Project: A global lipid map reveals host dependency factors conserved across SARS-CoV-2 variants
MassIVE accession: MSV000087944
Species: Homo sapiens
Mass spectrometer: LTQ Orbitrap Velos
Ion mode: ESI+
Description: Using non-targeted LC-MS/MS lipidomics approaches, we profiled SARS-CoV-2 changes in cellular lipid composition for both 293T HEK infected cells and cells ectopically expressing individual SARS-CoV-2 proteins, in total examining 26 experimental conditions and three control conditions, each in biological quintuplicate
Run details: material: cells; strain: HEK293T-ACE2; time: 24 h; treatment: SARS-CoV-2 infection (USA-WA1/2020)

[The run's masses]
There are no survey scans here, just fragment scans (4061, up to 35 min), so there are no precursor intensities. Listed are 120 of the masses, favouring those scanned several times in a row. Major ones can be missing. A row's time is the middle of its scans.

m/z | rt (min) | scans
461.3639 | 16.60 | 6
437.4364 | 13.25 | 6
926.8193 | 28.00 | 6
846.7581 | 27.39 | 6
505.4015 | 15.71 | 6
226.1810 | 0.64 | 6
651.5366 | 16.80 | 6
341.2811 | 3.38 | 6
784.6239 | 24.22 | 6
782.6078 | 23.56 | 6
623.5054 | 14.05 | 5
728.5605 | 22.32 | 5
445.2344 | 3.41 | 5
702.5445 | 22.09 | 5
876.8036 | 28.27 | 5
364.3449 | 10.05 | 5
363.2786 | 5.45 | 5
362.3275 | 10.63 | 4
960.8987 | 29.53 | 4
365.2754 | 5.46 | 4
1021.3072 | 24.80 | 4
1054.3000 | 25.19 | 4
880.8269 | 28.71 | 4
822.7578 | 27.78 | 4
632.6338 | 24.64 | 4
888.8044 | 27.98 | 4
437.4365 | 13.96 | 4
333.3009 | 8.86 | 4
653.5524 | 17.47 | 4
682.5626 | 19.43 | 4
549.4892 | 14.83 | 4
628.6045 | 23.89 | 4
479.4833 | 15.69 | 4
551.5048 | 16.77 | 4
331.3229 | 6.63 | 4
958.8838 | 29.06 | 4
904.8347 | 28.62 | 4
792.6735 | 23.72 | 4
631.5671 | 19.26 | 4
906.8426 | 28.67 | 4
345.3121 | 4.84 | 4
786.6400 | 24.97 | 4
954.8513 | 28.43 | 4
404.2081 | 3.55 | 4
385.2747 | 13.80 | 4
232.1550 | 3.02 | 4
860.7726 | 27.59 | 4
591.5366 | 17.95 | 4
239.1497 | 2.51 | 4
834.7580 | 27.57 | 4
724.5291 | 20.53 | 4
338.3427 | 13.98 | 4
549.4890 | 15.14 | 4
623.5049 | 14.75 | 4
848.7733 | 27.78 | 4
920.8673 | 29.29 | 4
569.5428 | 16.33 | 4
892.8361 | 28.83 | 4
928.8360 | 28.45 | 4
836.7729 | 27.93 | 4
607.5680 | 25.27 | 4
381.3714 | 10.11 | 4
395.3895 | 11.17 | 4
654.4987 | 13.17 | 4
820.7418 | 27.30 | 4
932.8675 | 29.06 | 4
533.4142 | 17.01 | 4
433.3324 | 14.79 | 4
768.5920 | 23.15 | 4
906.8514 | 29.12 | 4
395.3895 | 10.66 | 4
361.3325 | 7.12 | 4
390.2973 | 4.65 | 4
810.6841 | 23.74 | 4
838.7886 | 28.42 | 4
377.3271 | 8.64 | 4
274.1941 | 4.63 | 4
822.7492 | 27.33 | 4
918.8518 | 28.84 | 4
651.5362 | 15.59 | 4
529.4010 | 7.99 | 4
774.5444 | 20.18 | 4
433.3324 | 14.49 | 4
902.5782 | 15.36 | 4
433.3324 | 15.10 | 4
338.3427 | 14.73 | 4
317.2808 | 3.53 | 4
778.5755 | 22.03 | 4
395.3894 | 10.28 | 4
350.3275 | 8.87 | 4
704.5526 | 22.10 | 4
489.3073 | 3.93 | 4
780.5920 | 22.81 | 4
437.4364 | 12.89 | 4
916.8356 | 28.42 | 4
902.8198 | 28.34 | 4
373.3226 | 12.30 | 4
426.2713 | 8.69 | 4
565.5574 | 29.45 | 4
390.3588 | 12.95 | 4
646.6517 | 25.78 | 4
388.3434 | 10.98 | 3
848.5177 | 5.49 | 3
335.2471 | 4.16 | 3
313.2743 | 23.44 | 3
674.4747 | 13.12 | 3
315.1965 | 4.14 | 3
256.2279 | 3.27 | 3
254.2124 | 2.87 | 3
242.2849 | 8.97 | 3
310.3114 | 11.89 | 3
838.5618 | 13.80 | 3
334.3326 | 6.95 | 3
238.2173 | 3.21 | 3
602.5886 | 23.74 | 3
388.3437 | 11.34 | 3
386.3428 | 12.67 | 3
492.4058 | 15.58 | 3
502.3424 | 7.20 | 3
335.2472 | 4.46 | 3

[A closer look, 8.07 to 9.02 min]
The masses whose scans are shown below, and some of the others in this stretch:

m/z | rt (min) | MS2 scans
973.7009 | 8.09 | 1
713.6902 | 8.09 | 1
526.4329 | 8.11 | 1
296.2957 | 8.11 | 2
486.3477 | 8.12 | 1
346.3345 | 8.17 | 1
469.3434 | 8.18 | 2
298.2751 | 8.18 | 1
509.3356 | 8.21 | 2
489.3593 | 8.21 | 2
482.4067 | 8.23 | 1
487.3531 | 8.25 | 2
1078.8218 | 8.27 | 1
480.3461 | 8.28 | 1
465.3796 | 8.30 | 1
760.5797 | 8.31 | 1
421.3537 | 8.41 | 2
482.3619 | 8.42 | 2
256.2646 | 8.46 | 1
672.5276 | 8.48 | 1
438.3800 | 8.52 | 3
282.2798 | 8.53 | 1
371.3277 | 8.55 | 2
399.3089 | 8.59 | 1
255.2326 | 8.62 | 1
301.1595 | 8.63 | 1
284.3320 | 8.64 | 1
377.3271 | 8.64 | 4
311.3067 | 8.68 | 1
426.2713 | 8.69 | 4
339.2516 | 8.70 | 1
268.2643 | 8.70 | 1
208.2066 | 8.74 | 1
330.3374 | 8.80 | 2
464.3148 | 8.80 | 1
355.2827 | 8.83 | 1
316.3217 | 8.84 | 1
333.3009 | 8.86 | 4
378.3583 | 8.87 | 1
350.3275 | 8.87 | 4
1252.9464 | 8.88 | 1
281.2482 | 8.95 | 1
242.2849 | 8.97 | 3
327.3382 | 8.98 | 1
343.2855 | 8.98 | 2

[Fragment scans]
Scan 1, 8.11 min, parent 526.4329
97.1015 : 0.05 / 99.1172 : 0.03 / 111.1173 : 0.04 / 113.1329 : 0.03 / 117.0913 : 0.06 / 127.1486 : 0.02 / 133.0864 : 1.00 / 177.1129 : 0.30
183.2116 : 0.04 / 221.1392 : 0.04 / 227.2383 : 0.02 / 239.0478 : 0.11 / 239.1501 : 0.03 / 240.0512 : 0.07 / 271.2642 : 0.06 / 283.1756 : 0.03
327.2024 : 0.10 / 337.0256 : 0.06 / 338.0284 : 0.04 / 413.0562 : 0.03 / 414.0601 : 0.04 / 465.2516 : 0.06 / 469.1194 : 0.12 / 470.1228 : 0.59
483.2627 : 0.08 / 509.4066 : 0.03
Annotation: Ion C27H60NO8+, likely [M+NH4]+ of C27H56O8; structure open. (p = 0.97).
Peak formulas, by exact mass: 97.1015: C7H13+; 111.1173: C8H15+; 117.0913: C6H13O2+; 271.2642: C17H35O2+; 327.2024: C14H31O8+
Structure candidates for C27H56O8 [M+NH4]+, most likely first: CCCCCCCCCCCCCOCCOCCOCCOCCOCCOCCOCCO, p=23%; CC(C)CCCCCCCCCCOCCOCCOCCOCCOCCOCCOCCO, p=10%; not listed, p=67%

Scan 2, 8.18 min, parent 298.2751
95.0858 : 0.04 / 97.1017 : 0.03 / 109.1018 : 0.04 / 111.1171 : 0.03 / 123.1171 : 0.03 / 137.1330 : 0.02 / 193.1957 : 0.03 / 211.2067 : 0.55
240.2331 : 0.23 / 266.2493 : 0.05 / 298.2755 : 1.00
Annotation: The ion is C18H36NO2+. (p = 0.99).
Peak formulas, by exact mass: 95.0858: C7H11+; 97.1017: C7H13+; 109.1018: C8H13+; 111.1171: C8H15+; 123.1171: C9H15+; 137.1330: C10H17+; 193.1957: C14H25+; 211.2067: C14H27O+; 240.2331: C15H30NO+; 266.2493: C17H32NO+; 298.2755: C18H36NO2+ (precursor)

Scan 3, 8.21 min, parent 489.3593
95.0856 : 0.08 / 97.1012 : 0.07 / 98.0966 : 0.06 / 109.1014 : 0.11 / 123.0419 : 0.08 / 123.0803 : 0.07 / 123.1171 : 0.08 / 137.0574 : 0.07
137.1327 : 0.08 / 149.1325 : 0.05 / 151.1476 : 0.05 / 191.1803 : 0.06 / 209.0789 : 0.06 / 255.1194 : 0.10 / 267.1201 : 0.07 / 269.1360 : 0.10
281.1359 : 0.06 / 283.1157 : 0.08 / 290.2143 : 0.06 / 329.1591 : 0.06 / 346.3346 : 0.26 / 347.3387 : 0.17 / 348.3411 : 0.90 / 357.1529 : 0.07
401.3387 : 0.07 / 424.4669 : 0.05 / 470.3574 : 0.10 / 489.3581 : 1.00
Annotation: The ion is C30H49O5+. (p = 0.95).
Peak formulas, by exact mass: 95.0856: C7H11+; 97.1012: C7H13+; 109.1014: C8H13+; 123.0803: C8H11O+; 123.1171: C9H15+; 137.1327: C10H17+; 149.1325: C11H17+; 191.1803: C14H23+; 489.3581: C30H49O5+ (precursor)

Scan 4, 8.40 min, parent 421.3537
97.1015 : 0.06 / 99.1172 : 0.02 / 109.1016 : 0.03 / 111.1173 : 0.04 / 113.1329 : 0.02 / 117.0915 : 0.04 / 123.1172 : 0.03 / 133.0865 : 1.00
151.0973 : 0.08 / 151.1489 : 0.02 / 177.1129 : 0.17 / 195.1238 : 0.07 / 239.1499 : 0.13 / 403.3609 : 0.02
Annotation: Ion C23H49O6+, likely [M+H]+ of C23H48O6; structure open. (p = 0.97).
Peak formulas, by exact mass: 97.1015: C7H13+; 111.1173: C8H15+; 151.0973: C6H15O4+; 195.1238: C8H19O5+; 239.1499: C10H23O6+
Structure candidates for C23H48O6 [M+H]+, most likely first: 2-[2-[2-[2-(2-tridecoxyethoxy)ethoxy]ethoxy]ethoxy]ethanol, CCCCCCCCCCCCCOCCOCCOCCOCCOCCO, p=23%; CC(C)CCCCCCCCCCOCCOCCOCCOCCOCCO, p=12%; not listed, p=65%

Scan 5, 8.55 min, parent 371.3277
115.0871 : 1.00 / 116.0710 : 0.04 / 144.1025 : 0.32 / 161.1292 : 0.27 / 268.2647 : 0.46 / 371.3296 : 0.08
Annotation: The ion is C21H43N2O3+. (p = 0.97). Class: Carboxylic acids and derivatives.
Peak formulas, by exact mass: 115.0871: C5H11N2O+; 116.0710: C5H10NO2+; 144.1025: C7H14NO2+; 161.1292: C7H17N2O2+; 268.2647: C17H34NO+; 371.3296: C21H43N2O3+ (precursor)

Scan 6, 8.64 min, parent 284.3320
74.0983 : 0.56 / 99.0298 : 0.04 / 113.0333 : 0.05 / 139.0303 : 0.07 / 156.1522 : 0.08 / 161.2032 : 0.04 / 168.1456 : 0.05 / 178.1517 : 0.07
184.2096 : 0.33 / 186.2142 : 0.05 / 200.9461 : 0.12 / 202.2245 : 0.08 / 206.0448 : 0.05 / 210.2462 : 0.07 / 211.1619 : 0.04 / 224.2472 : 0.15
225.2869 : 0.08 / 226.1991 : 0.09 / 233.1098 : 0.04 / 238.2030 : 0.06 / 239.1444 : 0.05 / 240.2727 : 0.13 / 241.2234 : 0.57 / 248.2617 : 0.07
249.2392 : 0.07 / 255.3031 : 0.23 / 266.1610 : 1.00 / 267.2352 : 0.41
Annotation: Best ion formula, uncertain: C19H42N+. Much of the strong signal is not assigned to this ion.

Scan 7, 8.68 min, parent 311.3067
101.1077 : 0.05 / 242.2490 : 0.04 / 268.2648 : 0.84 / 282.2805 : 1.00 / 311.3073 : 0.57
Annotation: Ion C19H39N2O+, likely [M+H]+ of C19H38N2O; structure open. (p = 0.85).
Peak formulas, by exact mass: 101.1077: C5H13N2+; 242.2490: C15H32NO+; 268.2648: C17H34NO+; 282.2805: C18H36NO+; 311.3073: C19H39N2O+ (precursor)

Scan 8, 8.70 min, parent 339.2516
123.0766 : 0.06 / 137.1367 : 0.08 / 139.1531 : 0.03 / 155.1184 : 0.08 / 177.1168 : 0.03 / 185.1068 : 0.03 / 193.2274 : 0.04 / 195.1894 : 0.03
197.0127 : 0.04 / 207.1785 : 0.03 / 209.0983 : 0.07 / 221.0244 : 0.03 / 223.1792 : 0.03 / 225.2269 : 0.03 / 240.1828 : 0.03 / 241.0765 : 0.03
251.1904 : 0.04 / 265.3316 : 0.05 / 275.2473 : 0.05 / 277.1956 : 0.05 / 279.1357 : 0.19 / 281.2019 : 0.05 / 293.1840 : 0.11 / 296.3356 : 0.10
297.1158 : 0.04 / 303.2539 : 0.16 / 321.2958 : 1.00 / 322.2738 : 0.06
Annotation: The ion is C18H36NaO4+. This ion alone may not settle the call. Much of the strong signal is not assigned to this ion.

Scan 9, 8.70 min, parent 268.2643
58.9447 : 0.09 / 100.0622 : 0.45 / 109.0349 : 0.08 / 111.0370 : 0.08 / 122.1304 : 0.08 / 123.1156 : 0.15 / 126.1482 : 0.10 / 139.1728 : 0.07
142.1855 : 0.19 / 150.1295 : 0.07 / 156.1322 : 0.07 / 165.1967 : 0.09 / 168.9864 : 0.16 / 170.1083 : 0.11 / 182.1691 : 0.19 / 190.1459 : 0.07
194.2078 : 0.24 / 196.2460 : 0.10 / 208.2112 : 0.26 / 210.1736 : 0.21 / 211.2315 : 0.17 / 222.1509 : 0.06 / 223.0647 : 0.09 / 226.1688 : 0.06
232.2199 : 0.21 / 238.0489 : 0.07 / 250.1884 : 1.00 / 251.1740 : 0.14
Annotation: Best ion formula, uncertain: C17H34NO+. Much of the strong signal is not assigned to this ion.

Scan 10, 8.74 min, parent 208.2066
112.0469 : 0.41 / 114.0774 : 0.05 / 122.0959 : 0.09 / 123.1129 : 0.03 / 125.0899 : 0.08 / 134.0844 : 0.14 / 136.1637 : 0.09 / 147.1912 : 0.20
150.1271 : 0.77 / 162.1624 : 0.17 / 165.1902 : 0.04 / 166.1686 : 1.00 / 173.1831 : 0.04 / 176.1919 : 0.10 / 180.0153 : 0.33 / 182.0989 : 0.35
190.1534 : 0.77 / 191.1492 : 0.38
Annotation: Best ion formula, uncertain: C14H26N+. A better scan would help confirm this. Much of the strong signal is not assigned to this ion.

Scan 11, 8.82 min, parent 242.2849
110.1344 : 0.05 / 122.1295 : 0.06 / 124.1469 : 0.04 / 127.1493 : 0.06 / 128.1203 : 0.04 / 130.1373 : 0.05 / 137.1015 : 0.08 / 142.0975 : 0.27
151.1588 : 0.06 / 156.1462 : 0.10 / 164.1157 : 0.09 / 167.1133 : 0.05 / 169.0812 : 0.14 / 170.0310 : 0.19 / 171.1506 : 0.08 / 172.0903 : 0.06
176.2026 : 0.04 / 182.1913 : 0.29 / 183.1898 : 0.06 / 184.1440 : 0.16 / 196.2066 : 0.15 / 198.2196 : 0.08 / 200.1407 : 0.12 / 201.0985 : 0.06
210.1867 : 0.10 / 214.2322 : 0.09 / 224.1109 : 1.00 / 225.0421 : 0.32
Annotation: Best ion formula, uncertain: C16H36N+. Much of the strong signal is not assigned to this ion.

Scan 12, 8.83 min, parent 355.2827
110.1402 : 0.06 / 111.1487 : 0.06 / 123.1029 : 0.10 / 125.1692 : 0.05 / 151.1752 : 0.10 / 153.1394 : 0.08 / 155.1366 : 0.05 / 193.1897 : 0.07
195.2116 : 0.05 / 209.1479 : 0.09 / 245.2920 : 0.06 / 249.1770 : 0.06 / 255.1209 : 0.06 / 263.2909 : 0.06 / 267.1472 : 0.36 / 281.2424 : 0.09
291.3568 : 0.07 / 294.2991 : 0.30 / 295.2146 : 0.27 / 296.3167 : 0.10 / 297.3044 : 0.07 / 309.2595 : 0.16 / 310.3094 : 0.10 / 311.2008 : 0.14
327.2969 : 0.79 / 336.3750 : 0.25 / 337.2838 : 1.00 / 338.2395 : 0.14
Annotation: The ion is C19H40NaO4+. This ion alone may not settle the call. Much of the strong signal is not assigned to this ion.

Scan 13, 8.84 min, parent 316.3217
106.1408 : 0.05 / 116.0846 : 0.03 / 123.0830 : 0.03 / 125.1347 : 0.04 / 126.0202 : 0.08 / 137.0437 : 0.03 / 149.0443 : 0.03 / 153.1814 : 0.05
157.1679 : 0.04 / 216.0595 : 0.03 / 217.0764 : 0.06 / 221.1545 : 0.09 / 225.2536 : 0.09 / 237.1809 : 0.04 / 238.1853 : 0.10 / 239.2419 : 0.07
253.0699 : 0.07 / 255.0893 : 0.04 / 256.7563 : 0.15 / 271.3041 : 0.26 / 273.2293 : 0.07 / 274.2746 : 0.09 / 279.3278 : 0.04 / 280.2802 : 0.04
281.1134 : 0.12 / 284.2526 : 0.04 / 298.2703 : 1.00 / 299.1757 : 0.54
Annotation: Best ion formula, uncertain: C19H42NO2+. Much of the strong signal is not assigned to this ion.

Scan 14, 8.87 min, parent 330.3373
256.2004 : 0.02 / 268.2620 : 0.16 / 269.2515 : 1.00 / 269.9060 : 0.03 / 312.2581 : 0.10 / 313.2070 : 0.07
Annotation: Best ion formula, uncertain: C20H44NO2+. Much of the strong signal is not assigned to this ion.

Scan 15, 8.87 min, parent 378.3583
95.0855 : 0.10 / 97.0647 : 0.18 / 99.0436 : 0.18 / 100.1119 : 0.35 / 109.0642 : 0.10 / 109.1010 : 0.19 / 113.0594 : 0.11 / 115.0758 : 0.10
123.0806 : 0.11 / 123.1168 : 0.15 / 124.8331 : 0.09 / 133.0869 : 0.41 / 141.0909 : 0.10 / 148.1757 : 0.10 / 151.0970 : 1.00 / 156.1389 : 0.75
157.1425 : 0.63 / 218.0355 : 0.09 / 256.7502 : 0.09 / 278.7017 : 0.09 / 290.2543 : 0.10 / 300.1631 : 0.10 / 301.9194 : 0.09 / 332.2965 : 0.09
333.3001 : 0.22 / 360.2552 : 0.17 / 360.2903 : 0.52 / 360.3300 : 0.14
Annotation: Losses from the precursor: C2H7N to 333.3001. By mass alone: 156.1389 C9H18NO+, 133.0869 C6H13O3+, 123.1168 C9H15+, 115.0758 C6H11O2+, 109.1010 C8H13+, 100.1119 C6H14N+, 95.0855 C7H11+. Commonly read as 133.0869 (polyethylene glycol unit), though other structures fit.

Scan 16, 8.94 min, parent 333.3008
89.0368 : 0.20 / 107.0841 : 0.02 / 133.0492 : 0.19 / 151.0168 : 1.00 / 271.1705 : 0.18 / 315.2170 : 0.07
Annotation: The ion is C19H41O4+. A better scan would help confirm this.

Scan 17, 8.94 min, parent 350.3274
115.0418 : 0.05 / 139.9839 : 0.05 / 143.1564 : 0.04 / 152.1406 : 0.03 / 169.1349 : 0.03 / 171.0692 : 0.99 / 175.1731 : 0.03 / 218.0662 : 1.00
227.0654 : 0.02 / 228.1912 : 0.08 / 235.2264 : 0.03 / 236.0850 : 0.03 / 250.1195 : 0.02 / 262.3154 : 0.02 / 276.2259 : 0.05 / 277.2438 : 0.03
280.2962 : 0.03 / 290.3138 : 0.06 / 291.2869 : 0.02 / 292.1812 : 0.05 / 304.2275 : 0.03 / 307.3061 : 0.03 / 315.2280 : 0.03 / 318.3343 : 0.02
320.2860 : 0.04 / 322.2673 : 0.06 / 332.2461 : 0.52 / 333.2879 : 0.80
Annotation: The ion is C19H44NO4+. This ion alone may not settle the call.

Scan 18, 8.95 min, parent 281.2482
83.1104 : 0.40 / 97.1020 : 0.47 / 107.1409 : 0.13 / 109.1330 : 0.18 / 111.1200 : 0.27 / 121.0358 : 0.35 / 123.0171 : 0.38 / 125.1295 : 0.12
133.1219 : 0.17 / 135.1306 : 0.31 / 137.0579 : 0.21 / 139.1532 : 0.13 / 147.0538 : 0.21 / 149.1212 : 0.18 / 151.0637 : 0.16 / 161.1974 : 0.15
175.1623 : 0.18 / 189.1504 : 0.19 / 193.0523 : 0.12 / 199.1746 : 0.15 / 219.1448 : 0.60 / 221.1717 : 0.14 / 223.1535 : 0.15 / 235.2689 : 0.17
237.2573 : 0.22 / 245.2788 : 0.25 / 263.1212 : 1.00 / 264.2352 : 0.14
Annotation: Best ion formula, uncertain: C18H33O2+. Much of the strong signal is not assigned to this ion.

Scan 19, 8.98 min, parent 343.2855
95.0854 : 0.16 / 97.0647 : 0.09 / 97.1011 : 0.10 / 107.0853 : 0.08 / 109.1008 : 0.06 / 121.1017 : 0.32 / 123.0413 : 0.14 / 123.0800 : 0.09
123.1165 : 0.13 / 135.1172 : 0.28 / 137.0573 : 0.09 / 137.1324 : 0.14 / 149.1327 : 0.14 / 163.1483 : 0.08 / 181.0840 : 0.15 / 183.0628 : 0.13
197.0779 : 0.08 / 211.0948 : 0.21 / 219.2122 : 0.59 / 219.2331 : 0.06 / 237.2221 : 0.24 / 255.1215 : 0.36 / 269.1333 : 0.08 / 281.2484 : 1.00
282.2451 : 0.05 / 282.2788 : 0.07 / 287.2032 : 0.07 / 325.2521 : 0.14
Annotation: Tentatively 2-(2-hydroxyethoxy)ethyl (Z)-hexadec-9-enoate, CCCCCCC=CCCCCCCCC(=O)OCCOCCO or a related isomer (C20H38O4, [M+H]+). (p = 0.57).
Peak formulas, by exact mass: 95.0854: C7H11+; 97.0647: C6H9O+; 97.1011: C7H13+; 107.0853: C8H11+; 109.1008: C8H13+; 121.1017: C9H13+; 123.0800: C8H11O+; 123.1165: C9H15+; 135.1172: C10H15+; 137.1324: C10H17+; 149.1327: C11H17+; 163.1483: C12H19+; 237.2221: C16H29O+; 281.2484: C18H33O2+

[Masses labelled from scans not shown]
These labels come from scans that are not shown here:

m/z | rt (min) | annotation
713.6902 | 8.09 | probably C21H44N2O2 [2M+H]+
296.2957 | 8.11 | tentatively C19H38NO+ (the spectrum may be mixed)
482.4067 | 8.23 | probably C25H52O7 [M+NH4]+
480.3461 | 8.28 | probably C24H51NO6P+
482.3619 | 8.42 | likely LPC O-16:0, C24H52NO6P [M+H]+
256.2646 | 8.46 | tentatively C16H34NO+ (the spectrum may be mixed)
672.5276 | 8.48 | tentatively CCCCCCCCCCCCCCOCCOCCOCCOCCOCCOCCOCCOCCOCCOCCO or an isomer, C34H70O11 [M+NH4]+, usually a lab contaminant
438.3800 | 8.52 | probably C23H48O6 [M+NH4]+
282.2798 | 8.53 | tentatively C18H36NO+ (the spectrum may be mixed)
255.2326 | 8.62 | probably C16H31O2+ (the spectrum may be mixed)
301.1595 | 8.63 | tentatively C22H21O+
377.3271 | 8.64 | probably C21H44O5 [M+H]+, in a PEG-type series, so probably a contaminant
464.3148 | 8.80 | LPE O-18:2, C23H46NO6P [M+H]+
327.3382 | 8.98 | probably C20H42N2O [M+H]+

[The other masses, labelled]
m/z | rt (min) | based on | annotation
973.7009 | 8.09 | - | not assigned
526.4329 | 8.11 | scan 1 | probably C27H56O8 [M+NH4]+
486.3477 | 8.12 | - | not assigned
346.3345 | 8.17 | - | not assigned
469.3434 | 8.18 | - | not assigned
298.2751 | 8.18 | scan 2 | C18H36NO2+
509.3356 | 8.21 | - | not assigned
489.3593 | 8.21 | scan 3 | C30H49O5+
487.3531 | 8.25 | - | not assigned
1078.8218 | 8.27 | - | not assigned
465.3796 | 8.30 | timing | probably [M+H]+ of the molecule that gives 482.4067 (C25H52O7)
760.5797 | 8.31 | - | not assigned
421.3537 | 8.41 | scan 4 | probably C23H48O6 [M+H]+, in a PEG-type series, so probably a contaminant
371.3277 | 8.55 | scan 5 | C21H43N2O3+
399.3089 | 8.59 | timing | probably [M+Na]+ of the molecule that gives 377.3271 (C21H44O5), in a PEG-type series, so probably a contaminant
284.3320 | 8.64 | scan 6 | tentatively C19H42N+ (the spectrum may be mixed)
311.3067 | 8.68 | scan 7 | probably C19H38N2O [M+H]+
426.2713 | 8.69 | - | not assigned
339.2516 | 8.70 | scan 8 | probably C18H36NaO4+ (the spectrum may be mixed)
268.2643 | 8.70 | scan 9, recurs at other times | tentatively C17H34NO+ (the spectrum may be mixed) (perhaps background, or a peak's tail)
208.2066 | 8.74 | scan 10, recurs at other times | tentatively C14H26N+ (the spectrum may be mixed) (perhaps background, or a peak's tail)
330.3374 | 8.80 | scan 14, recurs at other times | tentatively C20H44NO2+ (the spectrum may be mixed) (perhaps background, or a peak's tail)
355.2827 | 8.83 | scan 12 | probably C19H40NaO4+ (the spectrum may be mixed)
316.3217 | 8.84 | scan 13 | tentatively C19H42NO2+ (the spectrum may be mixed)
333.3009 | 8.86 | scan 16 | probably C19H41O4+, in a PEG-type series, so probably a contaminant
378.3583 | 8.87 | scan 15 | not assigned
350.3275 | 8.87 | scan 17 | probably C19H44NO4+
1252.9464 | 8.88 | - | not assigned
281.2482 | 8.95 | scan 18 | tentatively C18H33O2+ (the spectrum may be mixed)
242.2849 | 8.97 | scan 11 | tentatively C16H36N+ (the spectrum may be mixed)
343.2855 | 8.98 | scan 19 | tentatively 2-(2-hydroxyethoxy)ethyl (Z)-hexadec-9-enoate or an isomer, C20H38O4 [M+H]+, usually a lab contaminant

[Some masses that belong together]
- At 8.23 min, 2 masses probably come from one molecule, C25H52O7: 482.4067 [M+NH4]+ and 465.3796 [M+H]+.
- At 8.64 min, 2 masses probably come from one molecule, C21H44O5, in a PEG-type series, so probably a contaminant: 377.3271 [M+H]+ and 399.3089 [M+Na]+.